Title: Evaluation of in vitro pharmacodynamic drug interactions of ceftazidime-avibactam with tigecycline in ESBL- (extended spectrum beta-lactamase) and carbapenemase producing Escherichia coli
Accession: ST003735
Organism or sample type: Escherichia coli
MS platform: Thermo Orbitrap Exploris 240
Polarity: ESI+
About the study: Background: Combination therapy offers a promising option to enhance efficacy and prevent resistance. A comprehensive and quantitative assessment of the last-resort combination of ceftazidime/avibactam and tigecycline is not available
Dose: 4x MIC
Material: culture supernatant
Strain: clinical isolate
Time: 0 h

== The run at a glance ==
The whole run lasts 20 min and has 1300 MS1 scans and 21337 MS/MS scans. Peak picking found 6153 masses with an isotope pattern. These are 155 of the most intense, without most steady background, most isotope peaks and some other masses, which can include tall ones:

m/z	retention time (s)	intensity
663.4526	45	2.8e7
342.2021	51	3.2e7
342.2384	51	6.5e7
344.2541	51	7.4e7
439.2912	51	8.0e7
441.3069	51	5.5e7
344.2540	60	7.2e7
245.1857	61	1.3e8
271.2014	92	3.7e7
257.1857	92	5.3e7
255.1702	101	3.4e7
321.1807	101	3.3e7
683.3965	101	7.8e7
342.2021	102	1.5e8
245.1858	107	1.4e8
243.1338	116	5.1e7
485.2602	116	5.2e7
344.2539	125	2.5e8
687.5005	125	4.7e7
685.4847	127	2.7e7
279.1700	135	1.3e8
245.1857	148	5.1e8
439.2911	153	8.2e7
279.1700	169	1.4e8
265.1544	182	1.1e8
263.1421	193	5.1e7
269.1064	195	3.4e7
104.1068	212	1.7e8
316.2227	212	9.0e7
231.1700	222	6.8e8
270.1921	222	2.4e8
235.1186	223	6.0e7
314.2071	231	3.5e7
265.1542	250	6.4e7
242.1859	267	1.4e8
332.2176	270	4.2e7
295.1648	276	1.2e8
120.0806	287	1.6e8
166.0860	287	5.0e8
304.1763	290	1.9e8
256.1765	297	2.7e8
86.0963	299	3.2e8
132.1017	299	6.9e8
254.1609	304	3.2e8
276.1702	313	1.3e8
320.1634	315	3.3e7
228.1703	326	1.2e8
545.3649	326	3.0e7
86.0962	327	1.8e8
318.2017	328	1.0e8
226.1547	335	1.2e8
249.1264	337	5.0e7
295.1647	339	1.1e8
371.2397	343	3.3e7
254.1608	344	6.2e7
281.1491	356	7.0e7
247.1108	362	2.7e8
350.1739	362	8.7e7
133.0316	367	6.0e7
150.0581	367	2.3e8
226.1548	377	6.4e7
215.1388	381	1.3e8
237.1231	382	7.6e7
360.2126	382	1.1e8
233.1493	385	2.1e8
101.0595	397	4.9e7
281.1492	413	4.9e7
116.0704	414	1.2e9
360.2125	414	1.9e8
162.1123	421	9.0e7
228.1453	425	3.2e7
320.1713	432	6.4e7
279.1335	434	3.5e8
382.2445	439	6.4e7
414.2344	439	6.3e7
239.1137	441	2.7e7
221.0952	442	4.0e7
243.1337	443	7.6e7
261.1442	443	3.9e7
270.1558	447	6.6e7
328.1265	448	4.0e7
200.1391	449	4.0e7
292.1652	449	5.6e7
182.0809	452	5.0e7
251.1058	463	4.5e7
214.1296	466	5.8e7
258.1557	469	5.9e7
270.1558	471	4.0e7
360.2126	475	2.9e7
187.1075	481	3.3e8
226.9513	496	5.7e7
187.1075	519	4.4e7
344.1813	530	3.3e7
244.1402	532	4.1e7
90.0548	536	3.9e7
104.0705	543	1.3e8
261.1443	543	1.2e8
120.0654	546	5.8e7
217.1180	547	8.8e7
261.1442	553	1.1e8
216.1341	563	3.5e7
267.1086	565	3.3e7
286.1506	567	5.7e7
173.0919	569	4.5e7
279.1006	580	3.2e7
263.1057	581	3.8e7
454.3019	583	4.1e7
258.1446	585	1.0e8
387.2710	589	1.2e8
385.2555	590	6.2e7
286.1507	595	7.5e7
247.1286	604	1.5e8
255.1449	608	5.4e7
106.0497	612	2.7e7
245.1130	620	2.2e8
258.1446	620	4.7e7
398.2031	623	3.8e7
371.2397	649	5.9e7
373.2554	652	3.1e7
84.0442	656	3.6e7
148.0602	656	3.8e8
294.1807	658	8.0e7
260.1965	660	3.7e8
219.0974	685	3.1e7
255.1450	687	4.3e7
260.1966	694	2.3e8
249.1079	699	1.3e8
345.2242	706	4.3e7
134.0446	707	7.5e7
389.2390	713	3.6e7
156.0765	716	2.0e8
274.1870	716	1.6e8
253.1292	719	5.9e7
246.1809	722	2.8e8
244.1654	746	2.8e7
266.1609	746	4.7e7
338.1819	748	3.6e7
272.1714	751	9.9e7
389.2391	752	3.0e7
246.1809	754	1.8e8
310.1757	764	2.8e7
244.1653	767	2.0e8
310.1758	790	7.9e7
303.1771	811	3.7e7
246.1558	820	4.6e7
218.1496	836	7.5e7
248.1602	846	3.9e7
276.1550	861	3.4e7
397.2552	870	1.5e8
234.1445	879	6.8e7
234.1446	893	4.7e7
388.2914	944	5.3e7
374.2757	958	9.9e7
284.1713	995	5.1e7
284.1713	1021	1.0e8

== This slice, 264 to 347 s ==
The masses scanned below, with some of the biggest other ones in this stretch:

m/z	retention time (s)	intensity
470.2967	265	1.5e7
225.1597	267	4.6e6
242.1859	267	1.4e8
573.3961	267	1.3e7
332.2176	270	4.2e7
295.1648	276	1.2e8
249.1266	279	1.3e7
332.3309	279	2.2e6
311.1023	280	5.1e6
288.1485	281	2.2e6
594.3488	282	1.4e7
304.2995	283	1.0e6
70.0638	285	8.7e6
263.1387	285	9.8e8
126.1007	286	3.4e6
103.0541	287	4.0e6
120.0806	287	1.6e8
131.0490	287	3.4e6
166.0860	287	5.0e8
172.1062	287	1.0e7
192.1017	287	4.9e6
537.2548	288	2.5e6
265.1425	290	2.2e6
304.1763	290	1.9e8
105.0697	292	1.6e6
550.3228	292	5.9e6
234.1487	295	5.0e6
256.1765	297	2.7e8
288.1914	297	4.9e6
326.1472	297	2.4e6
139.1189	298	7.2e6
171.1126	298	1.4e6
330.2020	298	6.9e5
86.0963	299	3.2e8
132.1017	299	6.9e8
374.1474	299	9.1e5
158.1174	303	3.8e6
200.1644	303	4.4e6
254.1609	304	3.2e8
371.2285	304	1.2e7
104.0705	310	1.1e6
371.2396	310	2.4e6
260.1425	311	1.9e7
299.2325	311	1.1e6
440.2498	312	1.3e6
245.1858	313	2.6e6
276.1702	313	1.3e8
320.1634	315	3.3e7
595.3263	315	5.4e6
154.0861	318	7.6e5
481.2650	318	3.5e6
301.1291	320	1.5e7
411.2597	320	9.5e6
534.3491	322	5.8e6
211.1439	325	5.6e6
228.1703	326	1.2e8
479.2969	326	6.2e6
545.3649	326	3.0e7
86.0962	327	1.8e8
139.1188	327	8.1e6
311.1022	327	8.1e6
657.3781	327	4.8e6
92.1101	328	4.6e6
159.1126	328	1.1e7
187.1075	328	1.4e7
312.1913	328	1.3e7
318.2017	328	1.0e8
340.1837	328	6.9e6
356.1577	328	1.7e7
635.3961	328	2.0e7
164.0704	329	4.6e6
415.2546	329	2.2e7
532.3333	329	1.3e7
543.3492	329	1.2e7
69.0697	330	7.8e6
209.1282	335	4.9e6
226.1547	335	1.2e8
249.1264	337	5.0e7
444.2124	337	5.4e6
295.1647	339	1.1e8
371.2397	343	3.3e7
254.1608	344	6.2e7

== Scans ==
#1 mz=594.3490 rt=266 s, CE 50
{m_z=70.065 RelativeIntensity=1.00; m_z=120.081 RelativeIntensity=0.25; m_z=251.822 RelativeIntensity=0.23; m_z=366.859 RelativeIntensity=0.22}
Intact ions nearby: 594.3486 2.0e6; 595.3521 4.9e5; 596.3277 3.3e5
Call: Tentative composition C29H48N5O8+. This scan alone may not settle the call. Estimated probability 0.74.
Peak formulas, by exact mass: 70.065 C4H8N+; 120.081 C8H10N+

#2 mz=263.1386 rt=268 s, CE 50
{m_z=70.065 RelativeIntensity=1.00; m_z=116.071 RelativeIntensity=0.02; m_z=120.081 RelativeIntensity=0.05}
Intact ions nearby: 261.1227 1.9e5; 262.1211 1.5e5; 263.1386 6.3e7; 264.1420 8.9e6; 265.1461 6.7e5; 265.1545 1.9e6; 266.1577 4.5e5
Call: [M+H]+ of C14H18N2O3; a weak lead is Prolylyphenylalanine, O=C(O)C(Cc1ccccc1)NC(=O)C1CCCN1 or something close to it. Estimated probability 0.58. Class: Carboxylic acids and derivatives.
Peak formulas, by exact mass: 70.065 C4H8N+ (loss of C10H11NO3); 120.081 C8H10N+ (loss of C6H9NO3)

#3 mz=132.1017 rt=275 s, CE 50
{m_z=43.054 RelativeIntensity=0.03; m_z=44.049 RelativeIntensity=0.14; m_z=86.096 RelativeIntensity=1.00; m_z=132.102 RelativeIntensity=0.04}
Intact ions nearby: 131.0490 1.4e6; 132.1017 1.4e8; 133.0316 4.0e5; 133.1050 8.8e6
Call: Likely Leucine, CC(C)CC(N)C(=O)O or a close isomer (C6H13NO2, [M+H]+). Estimated probability 0.82. Class: Carboxylic acids and derivatives.
Peak formulas, by exact mass: 44.049 C2H6N+ (loss of C4H8O2); 86.096 C5H12N+ (loss of CH2O2); 132.102 C6H14NO2+ (precursor)

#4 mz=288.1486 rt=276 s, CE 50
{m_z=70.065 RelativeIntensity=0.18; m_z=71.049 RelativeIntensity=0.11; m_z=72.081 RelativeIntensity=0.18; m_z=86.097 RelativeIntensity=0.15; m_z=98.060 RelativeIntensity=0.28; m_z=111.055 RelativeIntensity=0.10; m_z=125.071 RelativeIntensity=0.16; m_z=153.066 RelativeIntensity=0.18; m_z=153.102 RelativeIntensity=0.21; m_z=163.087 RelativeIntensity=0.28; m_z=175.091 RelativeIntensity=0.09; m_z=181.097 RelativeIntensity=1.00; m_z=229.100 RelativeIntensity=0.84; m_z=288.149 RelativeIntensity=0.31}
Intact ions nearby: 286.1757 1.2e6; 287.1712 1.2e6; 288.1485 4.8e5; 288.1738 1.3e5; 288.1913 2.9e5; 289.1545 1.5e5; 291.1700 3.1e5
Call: Low-mass fragments fit 153.102 C8H13N2O+, 153.066 C7H9N2O2+, 125.071 C6H9N2O+, 111.055 C5H7N2O+, 98.060 C5H8NO+, 86.097 C5H12N+, 72.081 C4H10N+, 71.049 C4H7O+, 70.065 C4H8N+. Possible markers: 86.097 (leucine or isoleucine immonium), 70.065 (proline immonium).

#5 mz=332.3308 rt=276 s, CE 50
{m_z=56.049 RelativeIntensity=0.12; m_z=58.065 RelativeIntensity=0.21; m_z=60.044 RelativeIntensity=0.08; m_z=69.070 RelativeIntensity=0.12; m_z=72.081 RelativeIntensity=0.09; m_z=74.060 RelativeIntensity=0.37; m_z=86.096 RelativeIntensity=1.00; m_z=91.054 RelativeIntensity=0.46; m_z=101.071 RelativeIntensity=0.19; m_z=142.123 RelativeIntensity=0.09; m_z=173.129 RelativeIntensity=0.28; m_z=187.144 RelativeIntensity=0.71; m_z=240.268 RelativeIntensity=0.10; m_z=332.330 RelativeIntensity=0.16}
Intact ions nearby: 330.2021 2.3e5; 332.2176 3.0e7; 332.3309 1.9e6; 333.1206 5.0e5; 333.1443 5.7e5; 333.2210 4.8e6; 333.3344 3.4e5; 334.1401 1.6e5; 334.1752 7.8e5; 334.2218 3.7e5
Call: Likely Benzyl-dimethyl-tetradecylammonium, CCCCCCCCCCCCCC[N+](C)(C)Cc1ccccc1 or a close isomer (C23H42N, [M]+). Estimated probability 0.74. Class: Benzene and substituted derivatives. The spectrum may be mixed.
Peak formulas, by exact mass: 56.049 C3H6N+; 58.065 C3H8N+; 69.070 C5H9+; 72.081 C4H10N+; 86.096 C5H12N+; 91.054 C7H7+; 240.268 C16H34N+ (loss of C7H8); 332.330 C23H42N+ (precursor)

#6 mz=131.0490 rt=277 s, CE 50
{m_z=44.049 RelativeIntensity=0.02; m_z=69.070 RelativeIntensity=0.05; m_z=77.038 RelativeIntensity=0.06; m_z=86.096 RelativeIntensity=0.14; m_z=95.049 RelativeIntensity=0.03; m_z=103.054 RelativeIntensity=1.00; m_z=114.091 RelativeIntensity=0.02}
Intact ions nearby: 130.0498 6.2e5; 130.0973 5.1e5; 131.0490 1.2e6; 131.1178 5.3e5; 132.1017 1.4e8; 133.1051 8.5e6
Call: Mass differences fit CO to 103.054. Low-mass fragments fit 103.054 C8H7+, 77.038 C6H5+.

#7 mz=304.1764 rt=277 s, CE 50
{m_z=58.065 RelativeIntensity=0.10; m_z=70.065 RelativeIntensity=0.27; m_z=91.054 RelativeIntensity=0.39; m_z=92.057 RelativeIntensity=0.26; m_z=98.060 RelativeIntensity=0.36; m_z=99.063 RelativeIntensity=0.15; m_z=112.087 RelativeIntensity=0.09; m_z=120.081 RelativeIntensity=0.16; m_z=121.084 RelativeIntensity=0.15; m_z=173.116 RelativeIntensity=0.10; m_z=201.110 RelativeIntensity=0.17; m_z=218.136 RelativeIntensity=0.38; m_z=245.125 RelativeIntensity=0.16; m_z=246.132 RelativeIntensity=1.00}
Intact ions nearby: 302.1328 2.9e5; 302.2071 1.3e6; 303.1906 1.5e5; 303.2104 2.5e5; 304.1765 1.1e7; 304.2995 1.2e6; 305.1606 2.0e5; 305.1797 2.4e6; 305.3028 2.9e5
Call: C15H22N5O2+; most likely C15H21N5O2 as [M+H]+. No structure assigned.

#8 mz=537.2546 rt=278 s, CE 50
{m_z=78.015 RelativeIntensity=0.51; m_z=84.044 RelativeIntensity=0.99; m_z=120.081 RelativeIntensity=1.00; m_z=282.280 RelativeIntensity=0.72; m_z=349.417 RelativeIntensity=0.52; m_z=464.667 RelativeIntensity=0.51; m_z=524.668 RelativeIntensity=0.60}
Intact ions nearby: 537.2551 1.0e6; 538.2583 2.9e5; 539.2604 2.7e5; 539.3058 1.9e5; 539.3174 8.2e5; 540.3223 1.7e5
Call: Tentative composition C25H37N4O9+. This scan alone may not settle the call.

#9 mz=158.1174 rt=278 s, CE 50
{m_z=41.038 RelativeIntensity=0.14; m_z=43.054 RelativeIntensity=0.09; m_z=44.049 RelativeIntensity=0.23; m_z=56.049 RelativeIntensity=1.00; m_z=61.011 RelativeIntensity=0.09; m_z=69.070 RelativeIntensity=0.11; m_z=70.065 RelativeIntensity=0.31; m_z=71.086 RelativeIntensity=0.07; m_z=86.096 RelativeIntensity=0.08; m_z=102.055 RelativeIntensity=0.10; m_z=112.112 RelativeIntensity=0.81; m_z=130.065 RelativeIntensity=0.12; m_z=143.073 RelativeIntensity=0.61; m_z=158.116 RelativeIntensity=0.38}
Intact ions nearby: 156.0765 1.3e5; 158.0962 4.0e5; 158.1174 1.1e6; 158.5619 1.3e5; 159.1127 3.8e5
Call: C8H16NO2+; most likely C8H15NO2 as [M+H]+. No structure assigned. Estimated probability 0.73. Class: Carboxylic acids and derivatives.
Peak formulas, by exact mass: 41.038 C3H5+ (loss of C5H11NO2); 43.054 C3H7+ (loss of C5H9NO2); 44.049 C2H6N+ (loss of C6H10O2); 56.049 C3H6N+ (loss of C5H10O2); 69.070 C5H9+ (loss of C3H7NO2); 70.065 C4H8N+ (loss of C4H8O2); 71.086 C5H11+ (loss of C3H5NO2); 86.096 C5H12N+ (loss of C3H4O2); 102.055 C4H8NO2+ (loss of C4H8); 112.112 C7H14N+ (loss of CH2O2); 158.116 C8H16NO2+ (precursor)

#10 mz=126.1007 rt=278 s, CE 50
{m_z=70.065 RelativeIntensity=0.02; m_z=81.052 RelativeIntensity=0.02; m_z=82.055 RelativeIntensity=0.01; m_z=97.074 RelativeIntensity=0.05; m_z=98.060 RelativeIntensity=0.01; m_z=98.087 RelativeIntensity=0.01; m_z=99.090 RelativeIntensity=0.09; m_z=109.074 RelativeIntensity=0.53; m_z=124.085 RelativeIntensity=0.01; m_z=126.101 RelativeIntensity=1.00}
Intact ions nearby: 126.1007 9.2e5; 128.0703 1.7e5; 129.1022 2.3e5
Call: Mass differences fit NH3 to 109.074, HCN to 99.090.

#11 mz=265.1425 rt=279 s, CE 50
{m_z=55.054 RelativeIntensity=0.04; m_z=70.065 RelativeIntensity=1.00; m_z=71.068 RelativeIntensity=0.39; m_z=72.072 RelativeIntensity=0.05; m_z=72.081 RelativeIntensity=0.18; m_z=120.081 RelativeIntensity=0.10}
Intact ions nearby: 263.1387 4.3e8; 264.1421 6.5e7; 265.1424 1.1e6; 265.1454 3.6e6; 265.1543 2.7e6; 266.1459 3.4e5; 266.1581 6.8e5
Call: Low-mass fragments fit 120.081 C8H10N+, 72.081 C4H10N+, 70.065 C4H8N+. Possible markers: 70.065 (proline immonium). The spectrum may be mixed.

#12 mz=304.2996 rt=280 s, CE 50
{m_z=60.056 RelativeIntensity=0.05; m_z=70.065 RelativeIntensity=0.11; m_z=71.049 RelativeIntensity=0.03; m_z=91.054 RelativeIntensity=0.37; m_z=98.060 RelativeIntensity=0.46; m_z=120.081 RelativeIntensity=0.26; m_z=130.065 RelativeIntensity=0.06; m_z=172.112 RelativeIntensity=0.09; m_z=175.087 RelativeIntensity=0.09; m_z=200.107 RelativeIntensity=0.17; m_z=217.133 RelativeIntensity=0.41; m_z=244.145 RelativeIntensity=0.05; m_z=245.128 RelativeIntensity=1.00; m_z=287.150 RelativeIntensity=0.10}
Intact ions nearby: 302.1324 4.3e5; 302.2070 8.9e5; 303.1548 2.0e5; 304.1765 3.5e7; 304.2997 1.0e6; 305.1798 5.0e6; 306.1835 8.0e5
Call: Tentative composition C21H38N+. Much of the strong signal is not assigned to this ion. The spectrum may be mixed.

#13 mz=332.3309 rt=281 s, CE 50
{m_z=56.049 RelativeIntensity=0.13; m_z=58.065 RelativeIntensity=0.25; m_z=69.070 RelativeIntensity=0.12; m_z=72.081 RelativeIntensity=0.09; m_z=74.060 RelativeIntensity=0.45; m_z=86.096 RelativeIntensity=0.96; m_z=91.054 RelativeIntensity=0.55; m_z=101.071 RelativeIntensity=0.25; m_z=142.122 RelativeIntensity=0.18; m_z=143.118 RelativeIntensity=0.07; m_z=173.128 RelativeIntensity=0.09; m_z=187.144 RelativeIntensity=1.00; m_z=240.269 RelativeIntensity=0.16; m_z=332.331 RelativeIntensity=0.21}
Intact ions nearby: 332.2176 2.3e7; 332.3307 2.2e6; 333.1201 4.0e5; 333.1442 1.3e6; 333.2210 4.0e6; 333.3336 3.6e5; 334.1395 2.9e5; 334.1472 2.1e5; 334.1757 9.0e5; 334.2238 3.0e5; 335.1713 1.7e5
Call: Tentative composition C23H42N+. Estimated probability 0.84. Class: Benzene and substituted derivatives. The spectrum may be mixed.
Peak formulas, by exact mass: 56.049 C3H6N+; 58.065 C3H8N+; 69.070 C5H9+; 72.081 C4H10N+; 86.096 C5H12N+; 91.054 C7H7+; 240.269 C16H34N+ (loss of C7H8); 332.331 C23H42N+ (precursor)

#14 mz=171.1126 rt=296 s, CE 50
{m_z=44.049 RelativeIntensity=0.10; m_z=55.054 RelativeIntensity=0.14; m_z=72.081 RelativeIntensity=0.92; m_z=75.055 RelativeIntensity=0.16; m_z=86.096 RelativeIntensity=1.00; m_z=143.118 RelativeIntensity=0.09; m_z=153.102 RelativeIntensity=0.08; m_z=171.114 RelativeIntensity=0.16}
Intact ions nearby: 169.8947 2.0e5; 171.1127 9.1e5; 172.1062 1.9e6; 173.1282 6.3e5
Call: The ion is C8H15N2O2+. Estimated probability 1.00.
Peak formulas, by exact mass: 44.049 C2H6N+ (loss of C6H9NO2); 55.054 C4H7+ (loss of C4H8N2O2); 72.081 C4H10N+ (loss of C4H5NO2); 75.055 C2H7N2O+ (loss of C6H8O); 86.096 C5H12N+ (loss of C3H3NO2); 143.118 C7H15N2O+ (loss of CO); 153.102 C8H13N2O+ (loss of H2O); 171.114 C8H15N2O2+ (precursor)

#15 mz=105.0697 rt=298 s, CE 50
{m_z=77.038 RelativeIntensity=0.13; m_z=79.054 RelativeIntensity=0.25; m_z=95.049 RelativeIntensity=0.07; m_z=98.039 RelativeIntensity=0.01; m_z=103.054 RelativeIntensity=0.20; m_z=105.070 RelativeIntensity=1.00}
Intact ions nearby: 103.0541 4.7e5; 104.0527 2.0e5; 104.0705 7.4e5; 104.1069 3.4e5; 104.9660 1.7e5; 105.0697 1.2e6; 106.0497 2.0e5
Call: The ion is C8H9+. Possibly formed in the source. Estimated probability 1.00.
Peak formulas, by exact mass: 77.038 C6H5+ (loss of C2H4); 79.054 C6H7+ (loss of C2H2); 105.070 C8H9+ (precursor)

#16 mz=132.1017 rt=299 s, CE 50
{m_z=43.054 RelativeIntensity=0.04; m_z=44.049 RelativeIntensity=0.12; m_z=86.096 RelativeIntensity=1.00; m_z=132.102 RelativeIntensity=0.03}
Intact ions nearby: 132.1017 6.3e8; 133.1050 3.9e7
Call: The ion is C6H14NO2+. Estimated probability 1.00. Class: Carboxylic acids and derivatives. Possibly formed in the source.
Peak formulas, by exact mass: 44.049 C2H6N+ (loss of C4H8O2); 86.096 C5H12N+ (loss of CH2O2); 132.102 C6H14NO2+ (precursor)

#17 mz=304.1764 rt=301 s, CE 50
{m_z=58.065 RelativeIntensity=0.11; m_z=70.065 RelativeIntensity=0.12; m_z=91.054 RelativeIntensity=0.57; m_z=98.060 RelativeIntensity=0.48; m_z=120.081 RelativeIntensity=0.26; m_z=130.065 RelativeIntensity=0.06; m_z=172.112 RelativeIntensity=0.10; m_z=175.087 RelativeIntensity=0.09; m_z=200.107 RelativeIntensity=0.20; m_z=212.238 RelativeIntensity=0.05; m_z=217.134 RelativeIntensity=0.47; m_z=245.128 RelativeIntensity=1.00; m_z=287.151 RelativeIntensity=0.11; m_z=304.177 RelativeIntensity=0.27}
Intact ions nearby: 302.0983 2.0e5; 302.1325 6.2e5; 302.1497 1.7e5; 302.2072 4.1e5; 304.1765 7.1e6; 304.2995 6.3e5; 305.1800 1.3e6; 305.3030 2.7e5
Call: Likely N=C(N)NCCCC1NC(=O)C(Cc2ccccc2)NC1=O or a close isomer (C15H21N5O2, [M+H]+). Estimated probability 0.77. Class: Carboxylic acids and derivatives.
Peak formulas, by exact mass: 58.065 C3H8N+; 70.065 C4H8N+; 91.054 C7H7+; 98.060 C5H8NO+; 120.081 C8H10N+ (loss of C7H12N4O2); 130.065 C9H8N+ (loss of C6H14N4O2); 172.112 C12H14N+ (loss of C3H8N4O2); 175.087 C10H11N2O+ (loss of C5H11N3O); 200.107 C13H14NO+ (loss of C2H8N4O); 217.134 C13H17N2O+ (loss of C2H5N3O); 245.128 C14H17N2O2+ (loss of CH5N3); 287.151 C15H19N4O2+ (loss of NH3); 304.177 C15H22N5O2+ (precursor)

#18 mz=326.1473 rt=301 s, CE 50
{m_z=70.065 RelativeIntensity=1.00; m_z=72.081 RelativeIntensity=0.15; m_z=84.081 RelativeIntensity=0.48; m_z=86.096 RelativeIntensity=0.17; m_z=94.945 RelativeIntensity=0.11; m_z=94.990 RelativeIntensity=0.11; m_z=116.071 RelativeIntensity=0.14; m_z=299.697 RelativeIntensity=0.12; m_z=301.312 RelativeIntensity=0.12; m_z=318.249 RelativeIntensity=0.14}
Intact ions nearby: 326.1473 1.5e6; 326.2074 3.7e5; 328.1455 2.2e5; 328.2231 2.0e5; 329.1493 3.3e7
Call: C13H25KN3O4+; most likely C13H25N3O4 as [M+K]+. No structure assigned. Another ion of the same compound would help confirm this. Estimated probability 0.79.
Peak formulas, by exact mass: 70.065 C4H8N+; 72.081 C4H10N+; 84.081 C5H10N+; 86.096 C5H12N+; 94.990 C3H4KO+; 116.071 C5H10NO2+

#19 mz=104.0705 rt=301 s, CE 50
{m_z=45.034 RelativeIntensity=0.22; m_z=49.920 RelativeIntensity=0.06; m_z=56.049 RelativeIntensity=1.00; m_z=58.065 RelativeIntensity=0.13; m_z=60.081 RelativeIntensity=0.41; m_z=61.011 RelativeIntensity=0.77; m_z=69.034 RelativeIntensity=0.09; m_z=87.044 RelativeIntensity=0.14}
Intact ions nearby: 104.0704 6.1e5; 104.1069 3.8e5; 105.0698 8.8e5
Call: C4H10NO2+; most likely C4H9NO2 as [M+H]+. No structure assigned. Estimated probability 0.83.
Peak formulas, by exact mass: 45.034 C2H5O+ (loss of C2H5NO); 56.049 C3H6N+ (loss of CH4O2); 58.065 C3H8N+ (loss of CH2O2); 60.081 C3H10N+ (loss of CO2); 69.034 C4H5O+ (loss of H2O + NH3); 87.044 C4H7O2+ (loss of NH3)
Possible structures for C4H9NO2 [M+H]+ (probability): (3-aminooxetan-3-yl)methanol, NC1(CO)COC1, p=11%; none of these, p=89%

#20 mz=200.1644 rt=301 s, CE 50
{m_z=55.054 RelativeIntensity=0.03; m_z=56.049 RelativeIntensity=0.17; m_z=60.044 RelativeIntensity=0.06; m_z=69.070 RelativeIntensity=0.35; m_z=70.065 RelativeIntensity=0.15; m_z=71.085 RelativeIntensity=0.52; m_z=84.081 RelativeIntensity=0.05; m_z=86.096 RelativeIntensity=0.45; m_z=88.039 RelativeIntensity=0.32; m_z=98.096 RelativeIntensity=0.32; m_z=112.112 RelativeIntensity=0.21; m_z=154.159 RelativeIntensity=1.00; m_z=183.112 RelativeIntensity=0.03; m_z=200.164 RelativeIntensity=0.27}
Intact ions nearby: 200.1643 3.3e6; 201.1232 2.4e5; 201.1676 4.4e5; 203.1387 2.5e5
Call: C11H22NO2+; most likely C11H21NO2 as [M+H]+. No structure assigned. Estimated probability 0.75.
Peak formulas, by exact mass: 56.049 C3H6N+ (loss of C8H16O2); 60.044 C2H6NO+ (loss of C9H16O); 69.070 C5H9+ (loss of C6H13NO2); 70.065 C4H8N+ (loss of C7H14O2); 71.085 C5H11+ (loss of C6H11NO2); 84.081 C5H10N+ (loss of C6H12O2); 86.096 C5H12N+ (loss of C6H10O2); 88.039 C3H6NO2+ (loss of C8H16); 98.096 C6H12N+ (loss of C5H10O2); 112.112 C7H14N+ (loss of C4H8O2); 154.159 C10H20N+ (loss of CH2O2); 200.164 C11H22NO2+ (precursor)

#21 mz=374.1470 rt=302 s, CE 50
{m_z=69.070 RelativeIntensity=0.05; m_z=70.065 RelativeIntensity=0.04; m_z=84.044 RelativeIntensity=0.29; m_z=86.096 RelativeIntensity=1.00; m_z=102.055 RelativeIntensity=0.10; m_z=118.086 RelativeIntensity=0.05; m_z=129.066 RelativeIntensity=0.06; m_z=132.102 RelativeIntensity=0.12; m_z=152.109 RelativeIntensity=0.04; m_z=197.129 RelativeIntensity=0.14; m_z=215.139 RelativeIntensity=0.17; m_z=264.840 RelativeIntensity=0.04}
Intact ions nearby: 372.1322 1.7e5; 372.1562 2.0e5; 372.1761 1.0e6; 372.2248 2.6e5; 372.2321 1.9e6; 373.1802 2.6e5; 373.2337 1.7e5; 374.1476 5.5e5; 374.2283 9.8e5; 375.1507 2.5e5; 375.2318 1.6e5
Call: Low-mass fragments fit 132.102 C6H14NO2+, 129.066 C5H9N2O2+, 102.055 C4H8NO2+, 86.096 C5H12N+, 84.044 C4H6NO+. Possible markers: 86.096 (leucine or isoleucine immonium), 84.044 (glutamate or glutamine fragment). The spectrum may be mixed.

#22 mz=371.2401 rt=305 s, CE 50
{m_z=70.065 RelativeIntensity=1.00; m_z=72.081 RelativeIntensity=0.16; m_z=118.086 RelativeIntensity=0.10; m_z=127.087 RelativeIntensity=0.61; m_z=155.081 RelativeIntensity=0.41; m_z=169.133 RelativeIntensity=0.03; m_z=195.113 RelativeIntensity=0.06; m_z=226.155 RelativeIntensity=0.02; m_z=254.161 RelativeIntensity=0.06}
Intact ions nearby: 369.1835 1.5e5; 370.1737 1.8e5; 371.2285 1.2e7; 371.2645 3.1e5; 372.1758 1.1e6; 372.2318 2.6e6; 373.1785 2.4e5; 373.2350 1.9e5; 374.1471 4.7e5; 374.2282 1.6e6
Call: Candidate ion formulas, none certain: C16H31N6O4+ 0.32. Low-mass fragments fit 155.081 C7H11N2O2+, 127.087 C6H11N2O+, 118.086 C5H12NO2+, 72.081 C4H10N+, 70.065 C4H8N+. Possible markers: 70.065 (proline immonium). The spectrum may be mixed.

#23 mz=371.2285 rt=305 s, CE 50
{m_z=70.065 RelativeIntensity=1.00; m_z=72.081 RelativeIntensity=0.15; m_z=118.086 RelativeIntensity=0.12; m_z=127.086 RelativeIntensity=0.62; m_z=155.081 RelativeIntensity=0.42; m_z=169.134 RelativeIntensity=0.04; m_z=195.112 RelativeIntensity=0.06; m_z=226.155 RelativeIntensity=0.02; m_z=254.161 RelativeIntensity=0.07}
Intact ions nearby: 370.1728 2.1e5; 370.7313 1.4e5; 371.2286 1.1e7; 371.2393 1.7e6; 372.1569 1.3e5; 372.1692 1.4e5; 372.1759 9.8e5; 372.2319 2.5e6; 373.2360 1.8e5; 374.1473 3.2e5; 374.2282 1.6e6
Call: C17H31N4O5+; most likely C17H30N4O5 as [M+H]+. No structure assigned. Estimated probability 1.00. Class: Polypeptides.
Peak formulas, by exact mass: 70.065 C4H8N+; 72.081 C4H10N+; 118.086 C5H12NO2+; 127.086 C6H11N2O+; 155.081 C7H11N2O2+; 195.112 C10H15N2O2+ (loss of C7H16N2O3)
Possible structures for C17H30N4O5 [M+H]+ (probability): CC(C)C(NC(=O)C(NC(=O)C1CCCN1C(=O)CN)C(C)C)C(=O)O (in silico), p=22%; none of these, p=78%

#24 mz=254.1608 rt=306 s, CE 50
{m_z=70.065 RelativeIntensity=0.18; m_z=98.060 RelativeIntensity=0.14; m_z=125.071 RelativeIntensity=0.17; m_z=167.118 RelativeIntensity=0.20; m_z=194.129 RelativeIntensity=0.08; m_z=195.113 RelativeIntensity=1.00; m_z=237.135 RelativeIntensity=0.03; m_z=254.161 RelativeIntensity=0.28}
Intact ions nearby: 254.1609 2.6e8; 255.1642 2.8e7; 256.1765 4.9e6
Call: The ion is C11H20N5O2+. Estimated probability 1.00. Class: Carboxylic acids and derivatives.
Peak formulas, by exact mass: 70.065 C4H8N+ (loss of C7H12N4O2); 98.060 C5H8NO+ (loss of C6H12N4O); 125.071 C6H9N2O+ (loss of C5H11N3O); 167.118 C9H15N2O+ (loss of C2H5N3O); 194.129 C10H16N3O+ (loss of CH4N2O); 195.113 C10H15N2O2+ (loss of CH5N3); 254.161 C11H20N5O2+ (precursor)

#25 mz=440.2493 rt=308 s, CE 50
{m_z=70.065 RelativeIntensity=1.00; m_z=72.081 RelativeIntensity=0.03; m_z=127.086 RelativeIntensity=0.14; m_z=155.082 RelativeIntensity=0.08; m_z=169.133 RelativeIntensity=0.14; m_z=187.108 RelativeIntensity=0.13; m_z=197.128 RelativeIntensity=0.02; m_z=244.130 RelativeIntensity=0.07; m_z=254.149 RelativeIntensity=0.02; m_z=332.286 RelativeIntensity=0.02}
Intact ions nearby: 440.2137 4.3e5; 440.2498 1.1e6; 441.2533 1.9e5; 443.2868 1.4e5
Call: C20H34N5O6+; most likely C20H33N5O6 as [M+H]+. No structure assigned. Estimated probability 0.92. Class: Polypeptides.
Peak formulas, by exact mass: 70.065 C4H8N+; 127.086 C6H11N2O+; 155.082 C7H11N2O2+; 169.133 C9H17N2O+; 187.108 C8H15N2O3+
Possible structures for C20H33N5O6 [M+H]+ (probability): CC(NC(=O)C1CCCN1C(=O)CNC(=O)C(NC(=O)C1CCCN1)C(C)C)C(=O)O (in silico), p=17%; CC(NC(=O)C1CCCN1C(=O)CNC(=O)C1CCCN1C(=O)C(N)C(C)C)C(=O)O (in silico), p=3%; none of these, p=80%

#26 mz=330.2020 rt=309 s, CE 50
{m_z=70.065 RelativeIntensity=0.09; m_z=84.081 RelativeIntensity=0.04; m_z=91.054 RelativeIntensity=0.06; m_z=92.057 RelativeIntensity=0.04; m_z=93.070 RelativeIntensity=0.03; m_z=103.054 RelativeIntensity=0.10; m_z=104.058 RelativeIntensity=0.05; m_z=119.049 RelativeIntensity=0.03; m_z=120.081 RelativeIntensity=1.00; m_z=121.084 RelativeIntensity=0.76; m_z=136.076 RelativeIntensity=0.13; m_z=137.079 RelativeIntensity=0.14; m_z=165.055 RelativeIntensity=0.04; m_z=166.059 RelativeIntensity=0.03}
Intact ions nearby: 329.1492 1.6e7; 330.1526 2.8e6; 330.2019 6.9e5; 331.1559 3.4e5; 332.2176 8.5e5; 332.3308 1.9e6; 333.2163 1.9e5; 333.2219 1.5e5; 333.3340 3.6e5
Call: The ion is C15H28N3O5+. Another ion of the same compound would help confirm this. Estimated probability 0.95.
Peak formulas, by exact mass: 70.065 C4H8N+; 84.081 C5H10N+; 91.054 C7H7+; 103.054 C8H7+; 120.081 C8H10N+; 136.076 C8H10NO+ (loss of C7H18N2O4)

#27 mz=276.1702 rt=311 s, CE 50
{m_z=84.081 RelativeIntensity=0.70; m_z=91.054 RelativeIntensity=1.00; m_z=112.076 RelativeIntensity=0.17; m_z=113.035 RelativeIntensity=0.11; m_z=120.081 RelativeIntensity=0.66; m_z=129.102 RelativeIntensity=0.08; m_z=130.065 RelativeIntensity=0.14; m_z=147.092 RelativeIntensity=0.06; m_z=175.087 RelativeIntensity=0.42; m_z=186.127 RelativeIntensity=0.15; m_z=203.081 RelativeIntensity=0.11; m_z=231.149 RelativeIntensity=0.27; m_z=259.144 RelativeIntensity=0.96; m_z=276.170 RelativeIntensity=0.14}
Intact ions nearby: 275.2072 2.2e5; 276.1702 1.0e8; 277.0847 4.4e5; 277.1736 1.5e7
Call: The ion is C15H22N3O2+. Estimated probability 1.00. Class: Carboxylic acids and derivatives.
Peak formulas, by exact mass: 84.081 C5H10N+ (loss of C10H12N2O2); 91.054 C7H7+ (loss of C8H15N3O2); 112.076 C6H10NO+ (loss of C9H12N2O); 113.035 C4H5N2O2+ (loss of C11H17N); 120.081 C8H10N+ (loss of C7H12N2O2); 129.102 C6H13N2O+ (loss of C9H9NO); 130.065 C9H8N+ (loss of C6H14N2O2); 147.092 C9H11N2+ (loss of C6H11NO2); 175.087 C10H11N2O+ (loss of C5H11NO); 186.127 C13H16N+ (loss of C2H6N2O2); 203.081 C11H11N2O2+ (loss of C4H11N); 231.149 C14H19N2O+ (loss of CH3NO); 259.144 C15H19N2O2+ (loss of NH3); 276.170 C15H22N3O2+ (precursor)

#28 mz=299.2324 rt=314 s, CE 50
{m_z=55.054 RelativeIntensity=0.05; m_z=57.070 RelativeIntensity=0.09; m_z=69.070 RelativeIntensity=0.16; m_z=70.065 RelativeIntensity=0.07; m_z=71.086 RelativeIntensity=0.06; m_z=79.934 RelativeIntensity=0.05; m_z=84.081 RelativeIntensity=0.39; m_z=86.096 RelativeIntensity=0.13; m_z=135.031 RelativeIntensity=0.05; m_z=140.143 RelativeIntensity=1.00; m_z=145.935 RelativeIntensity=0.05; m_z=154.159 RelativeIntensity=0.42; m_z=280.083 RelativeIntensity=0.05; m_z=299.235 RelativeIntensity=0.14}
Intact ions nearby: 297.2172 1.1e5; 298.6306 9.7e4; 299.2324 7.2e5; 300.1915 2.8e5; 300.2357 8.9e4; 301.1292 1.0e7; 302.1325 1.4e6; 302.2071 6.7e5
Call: C16H31N2O3+; most likely C16H30N2O3 as [M+H]+. No structure assigned. Estimated probability 0.93. Class: Carboxylic acids and derivatives.
Peak formulas, by exact mass: 55.054 C4H7+; 57.070 C4H9+; 69.070 C5H9+; 70.065 C4H8N+; 71.086 C5H11+; 84.081 C5H10N+; 86.096 C5H12N+; 140.143 C9H18N+ (loss of C7H13NO3); 154.159 C10H20N+ (loss of C6H11NO3); 299.235 C16H31N2O3+ (precursor)
Possible structures for C16H30N2O3 [M+H]+ (probability): CC(C)CC(NC(=O)C(C(C)C)N1CCCCC1)C(=O)O, p=7%; CCC(C)C(NC(=O)C(C(C)C)N1CCCCC1)C(=O)O (in silico), p=7%; none of these, p=86%

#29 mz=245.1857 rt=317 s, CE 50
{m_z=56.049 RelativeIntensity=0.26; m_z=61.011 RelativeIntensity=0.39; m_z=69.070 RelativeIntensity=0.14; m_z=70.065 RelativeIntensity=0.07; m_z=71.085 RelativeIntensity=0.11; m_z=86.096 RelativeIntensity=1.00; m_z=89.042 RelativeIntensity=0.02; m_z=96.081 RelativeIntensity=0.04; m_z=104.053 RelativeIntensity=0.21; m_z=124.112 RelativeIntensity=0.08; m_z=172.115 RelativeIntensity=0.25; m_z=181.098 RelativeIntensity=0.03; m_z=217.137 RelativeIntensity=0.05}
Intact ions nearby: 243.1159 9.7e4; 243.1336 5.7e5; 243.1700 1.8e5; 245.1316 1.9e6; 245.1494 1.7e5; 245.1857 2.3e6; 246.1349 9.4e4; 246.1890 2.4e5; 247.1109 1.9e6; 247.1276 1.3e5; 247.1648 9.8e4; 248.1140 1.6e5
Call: C12H25N2O3+; most likely C12H24N2O3 as [M+H]+. No structure assigned. Estimated probability 0.99. Class: Carboxylic acids and derivatives.
Peak formulas, by exact mass: 56.049 C3H6N+ (loss of C9H19NO3); 69.070 C5H9+ (loss of C7H16N2O3); 70.065 C4H8N+ (loss of C8H17NO3); 71.085 C5H11+ (loss of C7H14N2O3); 86.096 C5H12N+ (loss of C7H13NO3); 96.081 C6H10N+ (loss of C6H15NO3); 124.112 C8H14N+ (loss of C4H11NO3)

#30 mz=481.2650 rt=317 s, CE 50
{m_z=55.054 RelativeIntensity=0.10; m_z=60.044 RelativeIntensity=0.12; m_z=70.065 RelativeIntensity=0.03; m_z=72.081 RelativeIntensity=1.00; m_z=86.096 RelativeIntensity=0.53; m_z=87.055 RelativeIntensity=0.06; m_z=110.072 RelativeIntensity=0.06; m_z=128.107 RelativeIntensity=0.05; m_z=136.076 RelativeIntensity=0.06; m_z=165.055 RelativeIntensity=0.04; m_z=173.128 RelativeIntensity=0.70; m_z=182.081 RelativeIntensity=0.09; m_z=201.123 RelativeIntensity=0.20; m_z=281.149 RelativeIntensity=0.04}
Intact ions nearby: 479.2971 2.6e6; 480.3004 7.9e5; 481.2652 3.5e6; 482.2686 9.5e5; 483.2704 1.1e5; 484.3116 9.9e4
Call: C23H37N4O7+; most likely C23H36N4O7 as [M+H]+. No structure assigned. Estimated probability 1.00. Class: Polypeptides.
Peak formulas, by exact mass: 55.054 C4H7+; 60.044 C2H6NO+; 72.081 C4H10N+; 86.096 C5H12N+; 87.055 C3H7N2O+; 110.072 C5H8N3+; 128.107 C7H14NO+; 136.076 C8H10NO+; 173.128 C8H17N2O2+; 182.081 C9H12NO3+; 201.123 C9H17N2O3+
Possible structures for C23H36N4O7 [M+H]+ (probability): CC(C)CC(NC(=O)C(N)CO)C(=O)NC(C(=O)NC(Cc1ccc(O)cc1)C(=O)O)C(C)C (in silico), p=15%; CCC(C)C(NC(=O)C(N)CO)C(=O)NC(C(=O)NC(Cc1ccc(O)cc1)C(=O)O)C(C)C (in silico), p=4%; none of these, p=81%

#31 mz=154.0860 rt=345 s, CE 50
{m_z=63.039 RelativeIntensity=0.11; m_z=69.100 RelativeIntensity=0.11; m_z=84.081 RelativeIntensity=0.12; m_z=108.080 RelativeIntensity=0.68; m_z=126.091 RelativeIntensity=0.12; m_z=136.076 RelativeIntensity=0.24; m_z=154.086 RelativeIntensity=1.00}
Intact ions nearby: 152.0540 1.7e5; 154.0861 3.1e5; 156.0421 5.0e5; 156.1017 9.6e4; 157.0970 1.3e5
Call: The ion is C8H12NO2+. Estimated probability 1.00.
Peak formulas, by exact mass: 84.081 C5H10N+ (loss of C3H2O2); 108.080 C7H10N+ (loss of CH2O2); 126.091 C7H12NO+ (loss of CO); 136.076 C8H10NO+ (loss of H2O); 154.086 C8H12NO2+ (precursor)
Possible structures for C8H11NO2 [M+H]+ (probability): 3-pyrrolidin-1-yl-2H-furan-5-one, O=C1C=C(N2CCCC2)CO1, p=12%; none of these, p=88%

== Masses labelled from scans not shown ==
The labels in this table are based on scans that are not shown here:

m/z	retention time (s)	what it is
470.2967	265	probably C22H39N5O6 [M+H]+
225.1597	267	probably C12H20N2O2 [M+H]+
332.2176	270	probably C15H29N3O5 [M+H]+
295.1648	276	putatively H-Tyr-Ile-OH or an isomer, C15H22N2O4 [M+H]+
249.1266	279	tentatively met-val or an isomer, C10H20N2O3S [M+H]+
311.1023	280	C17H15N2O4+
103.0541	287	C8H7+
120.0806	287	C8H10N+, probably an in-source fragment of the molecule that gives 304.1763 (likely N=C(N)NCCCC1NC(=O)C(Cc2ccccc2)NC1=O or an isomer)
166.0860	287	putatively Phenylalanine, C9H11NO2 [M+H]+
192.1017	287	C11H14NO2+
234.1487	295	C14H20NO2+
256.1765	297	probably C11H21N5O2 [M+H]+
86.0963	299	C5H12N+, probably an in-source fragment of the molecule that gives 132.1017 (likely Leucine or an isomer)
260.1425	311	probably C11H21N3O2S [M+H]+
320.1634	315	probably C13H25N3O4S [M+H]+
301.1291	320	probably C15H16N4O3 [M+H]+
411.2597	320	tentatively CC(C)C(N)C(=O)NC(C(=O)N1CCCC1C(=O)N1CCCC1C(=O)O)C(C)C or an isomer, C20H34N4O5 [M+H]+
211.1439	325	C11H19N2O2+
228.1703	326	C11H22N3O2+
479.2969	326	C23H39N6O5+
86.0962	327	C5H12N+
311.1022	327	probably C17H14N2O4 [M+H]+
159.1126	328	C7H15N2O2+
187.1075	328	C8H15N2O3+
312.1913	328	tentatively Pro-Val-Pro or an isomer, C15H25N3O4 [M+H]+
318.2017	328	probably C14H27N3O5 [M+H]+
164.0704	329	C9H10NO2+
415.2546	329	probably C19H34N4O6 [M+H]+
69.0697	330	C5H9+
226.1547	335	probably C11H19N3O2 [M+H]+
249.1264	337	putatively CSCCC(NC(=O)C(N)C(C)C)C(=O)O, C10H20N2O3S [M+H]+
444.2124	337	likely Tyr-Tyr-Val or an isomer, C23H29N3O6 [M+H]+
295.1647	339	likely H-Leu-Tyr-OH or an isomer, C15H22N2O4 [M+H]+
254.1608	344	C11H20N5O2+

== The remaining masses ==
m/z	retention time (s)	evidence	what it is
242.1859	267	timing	probably [M+NH4]+ of the molecule that gives 225.1597 (C12H20N2O2)
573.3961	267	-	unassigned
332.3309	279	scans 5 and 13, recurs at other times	likely Benzyl-dimethyl-tetradecylammonium or an isomer, C23H42N [M]+ (the spectrum may be mixed), usually a lab contaminant (perhaps background, or a peak's tail)
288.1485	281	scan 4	unassigned
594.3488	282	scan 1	tentatively C29H48N5O8+
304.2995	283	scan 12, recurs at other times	tentatively C21H38N+ (the spectrum may be mixed) (perhaps background, or a peak's tail)
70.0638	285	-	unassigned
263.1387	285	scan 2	tentatively Prolylyphenylalanine or an isomer, C14H18N2O3 [M+H]+
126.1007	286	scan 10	unassigned
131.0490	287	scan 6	unassigned
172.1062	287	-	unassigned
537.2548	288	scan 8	tentatively C25H37N4O9+
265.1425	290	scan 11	unassigned
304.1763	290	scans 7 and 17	likely N=C(N)NCCCC1NC(=O)C(Cc2ccccc2)NC1=O or an isomer, C15H21N5O2 [M+H]+
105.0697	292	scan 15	C8H9+
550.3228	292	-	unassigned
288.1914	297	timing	probably [M+H]+ of the molecule that gives 326.1472 (C13H25N3O4)
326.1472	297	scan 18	probably C13H25N3O4 [M+K]+
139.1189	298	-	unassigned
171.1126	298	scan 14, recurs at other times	C8H15N2O2+ (perhaps background, or a peak's tail)
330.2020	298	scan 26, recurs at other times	probably C15H28N3O5+ (perhaps background, or a peak's tail)
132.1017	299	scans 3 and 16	likely Leucine or an isomer, C6H13NO2 [M+H]+
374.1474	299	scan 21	unassigned
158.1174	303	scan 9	probably C8H15NO2 [M+H]+
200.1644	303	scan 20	probably C11H21NO2 [M+H]+
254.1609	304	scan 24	C11H20N5O2+
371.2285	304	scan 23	probably C17H30N4O5 [M+H]+
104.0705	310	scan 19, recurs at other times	probably C4H9NO2 [M+H]+ (perhaps background, or a peak's tail)
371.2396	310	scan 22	unassigned
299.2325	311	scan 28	probably C16H30N2O3 [M+H]+
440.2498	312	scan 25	probably C20H33N5O6 [M+H]+
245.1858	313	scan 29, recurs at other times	probably C12H24N2O3 [M+H]+ (perhaps background, or a peak's tail)
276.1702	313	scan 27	C15H22N3O2+
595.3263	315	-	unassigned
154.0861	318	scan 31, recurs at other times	C8H12NO2+ (perhaps background, or a peak's tail)
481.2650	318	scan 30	probably C23H36N4O7 [M+H]+
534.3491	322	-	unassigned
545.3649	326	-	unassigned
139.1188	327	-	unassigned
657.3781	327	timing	probably [2M+Na]+ of the molecule that gives 318.2017 (C14H27N3O5)
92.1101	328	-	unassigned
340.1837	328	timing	probably [M+Na]+ of the molecule that gives 318.2017 (C14H27N3O5)
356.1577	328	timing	probably [M+K]+ of the molecule that gives 318.2017 (C14H27N3O5)
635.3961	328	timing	probably [2M+H]+ of the molecule that gives 318.2017 (C14H27N3O5)
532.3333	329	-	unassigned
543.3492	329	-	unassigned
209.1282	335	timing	probably [M+H-NH3]+ of the molecule that gives 226.1547 (C11H19N3O2)
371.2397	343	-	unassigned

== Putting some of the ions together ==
- At 267 s, 2 masses probably come from one molecule, C12H20N2O2: 225.1597 [M+H]+ and 242.1859 [M+NH4]+.
- At 290 s, 2 masses probably come from one molecule, likely N=C(N)NCCCC1NC(=O)C(Cc2ccccc2)NC1=O or an isomer (C15H21N5O2): 304.1763 [M+H]+ and 120.0806 fragment.
- At 297 s, 2 masses probably come from one molecule, C13H25N3O4: 326.1472 [M+K]+ and 288.1914 [M+H]+.
- At 299 s, 2 masses probably come from one molecule, likely Leucine or an isomer (C6H13NO2): 132.1017 [M+H]+ and 86.0963 fragment.
- At 328 s, 5 masses probably come from one molecule, C14H27N3O5: 318.2017 [M+H]+, 340.1837 [M+Na]+, 356.1577 [M+K]+, 635.3961 [2M+H]+ and 657.3781 [2M+Na]+.
- At 335 s, 2 masses probably come from one molecule, C11H19N3O2: 226.1547 [M+H]+ and 209.1282 [M+H-NH3]+.